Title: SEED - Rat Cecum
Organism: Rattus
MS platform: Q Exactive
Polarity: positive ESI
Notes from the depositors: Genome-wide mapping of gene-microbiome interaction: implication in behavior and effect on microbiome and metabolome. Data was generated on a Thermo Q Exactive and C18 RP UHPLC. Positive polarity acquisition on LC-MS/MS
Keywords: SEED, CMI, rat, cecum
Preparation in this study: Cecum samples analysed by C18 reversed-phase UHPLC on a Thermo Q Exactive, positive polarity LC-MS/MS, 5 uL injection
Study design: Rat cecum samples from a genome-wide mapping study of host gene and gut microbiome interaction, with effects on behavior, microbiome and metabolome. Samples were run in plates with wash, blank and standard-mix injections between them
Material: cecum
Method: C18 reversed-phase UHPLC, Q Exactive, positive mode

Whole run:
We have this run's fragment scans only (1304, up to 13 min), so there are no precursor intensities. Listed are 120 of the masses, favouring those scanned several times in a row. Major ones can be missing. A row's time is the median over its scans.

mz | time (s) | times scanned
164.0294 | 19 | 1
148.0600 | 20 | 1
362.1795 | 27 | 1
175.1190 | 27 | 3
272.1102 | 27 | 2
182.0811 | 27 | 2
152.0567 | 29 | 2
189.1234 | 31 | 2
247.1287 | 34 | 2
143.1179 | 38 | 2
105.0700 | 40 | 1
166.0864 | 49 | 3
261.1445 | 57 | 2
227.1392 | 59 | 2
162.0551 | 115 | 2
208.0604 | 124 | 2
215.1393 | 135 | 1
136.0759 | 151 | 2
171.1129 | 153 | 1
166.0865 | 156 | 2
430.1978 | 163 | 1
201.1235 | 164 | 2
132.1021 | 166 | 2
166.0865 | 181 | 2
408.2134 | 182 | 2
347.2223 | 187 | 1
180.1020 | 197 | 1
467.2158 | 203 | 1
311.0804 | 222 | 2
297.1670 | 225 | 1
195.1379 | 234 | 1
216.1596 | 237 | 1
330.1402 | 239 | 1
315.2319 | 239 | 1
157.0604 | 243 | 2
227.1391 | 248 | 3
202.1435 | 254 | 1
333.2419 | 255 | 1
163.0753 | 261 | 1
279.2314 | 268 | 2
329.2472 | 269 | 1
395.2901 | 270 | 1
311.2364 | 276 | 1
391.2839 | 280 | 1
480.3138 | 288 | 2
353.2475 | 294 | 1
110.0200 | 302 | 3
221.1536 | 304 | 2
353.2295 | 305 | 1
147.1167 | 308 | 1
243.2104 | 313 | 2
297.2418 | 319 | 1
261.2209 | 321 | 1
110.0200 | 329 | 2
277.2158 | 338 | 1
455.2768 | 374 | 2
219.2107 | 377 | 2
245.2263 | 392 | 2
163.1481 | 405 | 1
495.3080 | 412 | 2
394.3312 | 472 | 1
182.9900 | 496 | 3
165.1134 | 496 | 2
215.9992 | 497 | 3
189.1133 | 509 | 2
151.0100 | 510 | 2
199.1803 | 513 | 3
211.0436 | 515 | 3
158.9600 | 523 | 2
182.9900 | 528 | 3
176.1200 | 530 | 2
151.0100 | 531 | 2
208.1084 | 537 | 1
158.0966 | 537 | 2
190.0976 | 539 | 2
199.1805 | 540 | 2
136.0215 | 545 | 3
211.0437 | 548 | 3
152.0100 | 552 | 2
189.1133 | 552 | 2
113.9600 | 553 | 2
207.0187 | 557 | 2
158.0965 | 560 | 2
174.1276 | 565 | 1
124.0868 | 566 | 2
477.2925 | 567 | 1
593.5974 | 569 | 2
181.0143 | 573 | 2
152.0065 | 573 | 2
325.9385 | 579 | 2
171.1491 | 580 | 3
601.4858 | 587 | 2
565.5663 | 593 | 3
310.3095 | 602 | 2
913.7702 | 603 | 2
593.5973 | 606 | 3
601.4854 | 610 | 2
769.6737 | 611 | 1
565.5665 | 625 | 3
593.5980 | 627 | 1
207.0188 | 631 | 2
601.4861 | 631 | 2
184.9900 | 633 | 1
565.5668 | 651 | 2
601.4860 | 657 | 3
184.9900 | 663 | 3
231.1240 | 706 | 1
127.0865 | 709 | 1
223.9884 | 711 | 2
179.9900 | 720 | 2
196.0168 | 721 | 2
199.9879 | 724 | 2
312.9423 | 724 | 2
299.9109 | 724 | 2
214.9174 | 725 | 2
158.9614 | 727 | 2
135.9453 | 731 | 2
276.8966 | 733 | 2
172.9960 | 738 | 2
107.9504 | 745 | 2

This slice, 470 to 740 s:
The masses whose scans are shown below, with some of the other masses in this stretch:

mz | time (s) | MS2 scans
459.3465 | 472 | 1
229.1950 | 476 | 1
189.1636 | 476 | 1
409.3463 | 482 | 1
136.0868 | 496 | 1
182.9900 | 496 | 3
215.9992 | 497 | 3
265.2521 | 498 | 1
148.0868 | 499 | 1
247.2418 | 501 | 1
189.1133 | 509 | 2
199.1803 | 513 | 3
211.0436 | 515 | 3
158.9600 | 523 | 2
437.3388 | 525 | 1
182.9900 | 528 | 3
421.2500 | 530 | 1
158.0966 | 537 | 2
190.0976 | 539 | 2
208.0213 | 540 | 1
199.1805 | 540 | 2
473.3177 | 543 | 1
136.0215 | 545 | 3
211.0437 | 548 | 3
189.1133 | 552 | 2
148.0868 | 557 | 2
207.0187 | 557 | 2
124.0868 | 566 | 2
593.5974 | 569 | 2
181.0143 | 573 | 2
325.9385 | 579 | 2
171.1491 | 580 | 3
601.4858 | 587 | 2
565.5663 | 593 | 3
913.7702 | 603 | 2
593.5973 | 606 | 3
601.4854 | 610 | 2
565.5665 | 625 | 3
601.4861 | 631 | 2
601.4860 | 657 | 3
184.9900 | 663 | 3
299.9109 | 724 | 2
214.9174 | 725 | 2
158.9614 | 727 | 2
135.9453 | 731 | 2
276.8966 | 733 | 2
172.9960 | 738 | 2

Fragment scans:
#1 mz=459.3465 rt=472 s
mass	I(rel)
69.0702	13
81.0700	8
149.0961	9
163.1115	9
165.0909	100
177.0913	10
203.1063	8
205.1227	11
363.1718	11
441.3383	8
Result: Ion formula C29H47O4+; adduct and structure open.
Fragment ions:
m/z 69.0702 C5H9+
m/z 81.0700 C6H9+
m/z 149.0961 C10H13O+
m/z 163.1115 C11H15O+
m/z 165.0909 C10H13O2+
m/z 177.0913 C11H13O2+
m/z 203.1063 C13H15O2+
m/z 205.1227 C13H17O2+
m/z 441.3383 C29H45O3+ loss of H2O

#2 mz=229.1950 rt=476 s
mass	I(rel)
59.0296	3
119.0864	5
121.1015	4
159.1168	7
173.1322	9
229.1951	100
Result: Ion formula C17H25+; adduct and structure open.
Fragment ions:
m/z 119.0864 C9H11+ loss of C8H14
m/z 121.1015 C9H13+ loss of C8H12
m/z 159.1168 C12H15+ loss of C5H10
m/z 173.1322 C13H17+ loss of C4H8
m/z 229.1951 precursor

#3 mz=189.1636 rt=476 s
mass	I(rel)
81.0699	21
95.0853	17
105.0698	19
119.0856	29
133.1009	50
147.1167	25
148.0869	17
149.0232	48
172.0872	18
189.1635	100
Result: Ion formula C14H21+; adduct and structure open.
Candidates for C14H22O [M+H-H2O]+, with the chance of each:
0.04 C=C(C)C1CCC2(C)CCC(O)C=C2C1
0.03 CC1=CC2(C=CC(C)O2)C(C(C)C)CC1
0.03 7,7-dimethyl-6-methylidenetricyclo[6.2.1.01,5]undecan-3-ol, C=C1C2CC(O)CC23CCC(C3)C1(C)C
0.90 not listed
Fragment ions:
m/z 81.0699 C6H9+ loss of C8H12
m/z 95.0853 C7H11+ loss of C7H10
m/z 105.0698 C8H9+ loss of C6H12
m/z 119.0856 C9H11+ loss of C5H10
m/z 133.1009 C10H13+ loss of C4H8
m/z 147.1167 C11H15+ loss of C3H6
m/z 189.1635 precursor

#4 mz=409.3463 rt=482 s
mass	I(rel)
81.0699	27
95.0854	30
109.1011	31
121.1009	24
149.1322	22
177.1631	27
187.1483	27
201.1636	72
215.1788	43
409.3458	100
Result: Ion formula C29H45O+; adduct and structure open.
Fragment ions:
m/z 81.0699 C6H9+
m/z 95.0854 C7H11+
m/z 109.1011 C8H13+
m/z 121.1009 C9H13+
m/z 149.1322 C11H17+
m/z 177.1631 C13H21+
m/z 187.1483 C14H19+
m/z 201.1636 C15H21+
m/z 215.1788 C16H23+ loss of C13H22O
m/z 409.3458 precursor

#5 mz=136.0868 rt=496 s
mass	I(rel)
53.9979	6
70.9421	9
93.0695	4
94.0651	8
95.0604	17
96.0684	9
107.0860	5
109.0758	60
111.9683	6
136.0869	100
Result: Ion formula C7H10N3+; adduct and structure open.
Fragment ions:
m/z 94.0651 C6H8N+ loss of CH2N2
m/z 95.0604 C5H7N2+ loss of C2H3N
m/z 109.0758 C6H9N2+ loss of HCN
m/z 136.0869 precursor

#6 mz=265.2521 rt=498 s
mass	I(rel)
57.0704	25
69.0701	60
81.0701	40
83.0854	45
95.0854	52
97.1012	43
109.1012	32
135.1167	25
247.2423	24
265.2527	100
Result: Lipid FA 18:1 (C18H34O2, [M+H-H2O]+), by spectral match.
Fragment ions:
m/z 57.0704 C4H9+
m/z 69.0701 C5H9+ loss of C13H24O
m/z 81.0701 C6H9+ loss of C12H24O
m/z 83.0854 C6H11+ loss of C12H22O
m/z 95.0854 C7H11+ loss of C11H22O
m/z 97.1012 C7H13+ loss of C11H20O
m/z 109.1012 C8H13+ loss of C10H20O
m/z 135.1167 C10H15+ loss of C8H18O
m/z 247.2423 C18H31+ loss of H2O
m/z 265.2527 precursor

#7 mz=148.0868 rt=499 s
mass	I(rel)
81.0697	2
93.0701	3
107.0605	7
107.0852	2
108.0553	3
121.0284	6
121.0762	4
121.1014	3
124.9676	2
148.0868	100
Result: Ion formula C8H10N3+; adduct and structure open.
Fragment ions:
m/z 81.0697 C6H9+ loss of C2HN3
m/z 93.0701 C7H9+ loss of CHN3
m/z 107.0605 C6H7N2+ loss of C2H3N
m/z 108.0553 C5H6N3+ loss of C3H4
m/z 121.0762 C7H9N2+ loss of HCN
m/z 148.0868 precursor

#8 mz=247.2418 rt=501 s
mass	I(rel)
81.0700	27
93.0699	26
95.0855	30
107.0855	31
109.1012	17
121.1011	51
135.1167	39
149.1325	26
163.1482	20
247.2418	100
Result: Elutes with scan 6, and together they fit one molecule, C18H34O2, as [M+H-H2O]+ there and [M+H-2H2O]+ here. That would make the ion C18H31+.
Fragment ions:
m/z 81.0700 C6H9+ loss of C12H22
m/z 93.0699 C7H9+ loss of C11H22
m/z 95.0855 C7H11+ loss of C11H20
m/z 107.0855 C8H11+ loss of C10H20
m/z 109.1012 C8H13+ loss of C10H18
m/z 121.1011 C9H13+ loss of C9H18
m/z 135.1167 C10H15+ loss of C8H16
m/z 149.1325 C11H17+ loss of C7H14
m/z 163.1482 C12H19+ loss of C6H12
m/z 247.2418 precursor

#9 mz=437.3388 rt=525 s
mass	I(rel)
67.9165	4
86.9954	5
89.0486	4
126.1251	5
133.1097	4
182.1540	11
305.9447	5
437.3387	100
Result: Ion formula C28H46NaO2+; adduct and structure open. Another ion of the same compound would help confirm this.

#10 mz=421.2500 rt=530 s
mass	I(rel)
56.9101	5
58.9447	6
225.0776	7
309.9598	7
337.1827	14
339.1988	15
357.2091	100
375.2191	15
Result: Formula candidates: C26H33N2O3+ 0.14.

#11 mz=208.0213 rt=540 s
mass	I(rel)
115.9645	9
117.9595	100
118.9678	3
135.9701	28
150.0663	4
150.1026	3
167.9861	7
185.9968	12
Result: Likely inorganic or metal-containing ion.

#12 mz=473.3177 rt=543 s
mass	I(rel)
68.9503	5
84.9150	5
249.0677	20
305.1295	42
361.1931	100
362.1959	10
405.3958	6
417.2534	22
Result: Likely formula C29H45O3P ([M+H]+, ion C29H46O3P+).
Candidates for C29H45O3P [M+H]+, with the chance of each:
0.25 CC(C)(C)c1ccc(OP(C)(=O)Oc2ccc(C(C)(C)C)cc2C(C)(C)C)c(C(C)(C)C)c1
0.14 bis(2,4-ditert-butylphenyl) methyl phosphite, COP(Oc1ccc(C(C)(C)C)cc1C(C)(C)C)Oc1ccc(C(C)(C)C)cc1C(C)(C)C
0.11 Cc1cc(C(C)(C)C)c(OP(O)Oc2ccc(C(C)(C)C)cc2C(C)(C)C)c(C(C)(C)C)c1
0.50 not listed
Fragment ions:
m/z 249.0677 C13H14O3P+
m/z 305.1295 C17H22O3P+ loss of C12H24
m/z 361.1931 C21H30O3P+ loss of C8H16
m/z 417.2534 C25H38O3P+ loss of C4H8

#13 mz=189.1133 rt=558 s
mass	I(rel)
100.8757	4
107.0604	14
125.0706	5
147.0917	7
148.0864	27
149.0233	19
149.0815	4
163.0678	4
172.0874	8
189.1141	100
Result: Ion formula C10H13N4+; adduct and structure open.
Fragment ions:
m/z 107.0604 C6H7N2+ loss of C4H6N2
m/z 147.0917 C9H11N2+ loss of CH2N2
m/z 148.0864 C8H10N3+ loss of C2H3N
m/z 149.0815 C7H9N4+ loss of C3H4
m/z 172.0874 C10H10N3+ loss of NH3
m/z 189.1141 precursor

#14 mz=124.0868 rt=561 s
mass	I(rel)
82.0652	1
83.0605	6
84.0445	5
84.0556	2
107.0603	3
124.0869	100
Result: Ion formula C6H10N3+; adduct and structure open.
Fragment ions:
m/z 82.0652 C5H8N+ loss of CH2N2
m/z 83.0605 C4H7N2+ loss of C2H3N
m/z 84.0556 C3H6N3+ loss of C3H4
m/z 107.0603 C6H7N2+ loss of NH3
m/z 124.0869 precursor

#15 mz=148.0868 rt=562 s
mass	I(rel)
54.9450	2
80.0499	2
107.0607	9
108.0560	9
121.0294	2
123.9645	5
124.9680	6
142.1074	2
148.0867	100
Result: Ion formula C8H10N3+; adduct and structure open.
Fragment ions:
m/z 80.0499 C5H6N+ loss of C3H4N2
m/z 107.0607 C6H7N2+ loss of C2H3N
m/z 108.0560 C5H6N3+ loss of C3H4
m/z 148.0867 precursor

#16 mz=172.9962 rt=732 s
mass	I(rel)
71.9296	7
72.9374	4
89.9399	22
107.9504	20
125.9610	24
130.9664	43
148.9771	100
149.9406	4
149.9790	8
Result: Likely inorganic or metal-containing ion.

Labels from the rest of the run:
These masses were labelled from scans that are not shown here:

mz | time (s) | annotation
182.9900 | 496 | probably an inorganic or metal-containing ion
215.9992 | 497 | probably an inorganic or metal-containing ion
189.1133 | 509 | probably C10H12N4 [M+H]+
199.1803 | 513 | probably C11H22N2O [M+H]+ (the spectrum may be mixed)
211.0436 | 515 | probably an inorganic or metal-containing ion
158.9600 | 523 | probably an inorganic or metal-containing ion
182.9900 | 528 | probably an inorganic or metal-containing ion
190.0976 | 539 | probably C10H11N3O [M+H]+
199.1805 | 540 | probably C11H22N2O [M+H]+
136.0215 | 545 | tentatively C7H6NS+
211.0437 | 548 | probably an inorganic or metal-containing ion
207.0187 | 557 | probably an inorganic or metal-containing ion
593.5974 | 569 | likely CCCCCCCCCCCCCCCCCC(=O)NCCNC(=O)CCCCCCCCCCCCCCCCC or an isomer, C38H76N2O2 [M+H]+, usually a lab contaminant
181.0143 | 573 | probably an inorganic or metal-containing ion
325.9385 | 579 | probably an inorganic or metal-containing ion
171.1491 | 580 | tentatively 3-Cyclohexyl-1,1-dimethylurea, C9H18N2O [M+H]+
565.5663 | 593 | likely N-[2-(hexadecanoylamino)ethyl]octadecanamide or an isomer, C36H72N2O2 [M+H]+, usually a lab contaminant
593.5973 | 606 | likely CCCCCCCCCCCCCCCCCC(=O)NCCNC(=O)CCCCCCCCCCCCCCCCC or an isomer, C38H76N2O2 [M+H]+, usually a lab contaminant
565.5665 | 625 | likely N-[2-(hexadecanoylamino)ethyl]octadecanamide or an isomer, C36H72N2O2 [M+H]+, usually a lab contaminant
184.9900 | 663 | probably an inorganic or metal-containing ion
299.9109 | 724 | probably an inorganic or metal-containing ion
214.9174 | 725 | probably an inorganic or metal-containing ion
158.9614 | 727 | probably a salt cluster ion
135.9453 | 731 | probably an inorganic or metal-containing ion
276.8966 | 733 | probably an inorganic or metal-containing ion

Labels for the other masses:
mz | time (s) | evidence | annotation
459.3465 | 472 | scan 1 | C29H47O4+
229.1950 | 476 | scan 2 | C17H25+
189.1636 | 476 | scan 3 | C14H21+
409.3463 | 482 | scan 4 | C29H45O+
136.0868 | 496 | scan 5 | C7H10N3+
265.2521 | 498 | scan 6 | putatively FA 18:1, C18H34O2 [M+H-H2O]+
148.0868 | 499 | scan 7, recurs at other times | C8H10N3+ (perhaps background, or a peak's tail)
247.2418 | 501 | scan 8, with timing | probably [M+H-2H2O]+ of the molecule that gives 265.2521 (putatively FA 18:1)
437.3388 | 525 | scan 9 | probably C28H46NaO2+
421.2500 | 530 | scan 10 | unlabelled
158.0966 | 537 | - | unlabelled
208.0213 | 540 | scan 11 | probably an inorganic or metal-containing ion
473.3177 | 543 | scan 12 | probably C29H45O3P [M+H]+
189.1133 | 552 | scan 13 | C10H13N4+
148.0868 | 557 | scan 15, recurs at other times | C8H10N3+ (perhaps background, or a peak's tail)
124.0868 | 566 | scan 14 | C6H10N3+
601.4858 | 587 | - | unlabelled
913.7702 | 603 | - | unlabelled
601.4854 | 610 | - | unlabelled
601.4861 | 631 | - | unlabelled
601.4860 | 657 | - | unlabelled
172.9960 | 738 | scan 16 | probably an inorganic or metal-containing ion

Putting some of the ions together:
- At 498 s, 2 masses probably come from one molecule, putatively FA 18:1 (C18H34O2): 265.2521 [M+H-H2O]+ and 247.2418 [M+H-2H2O]+.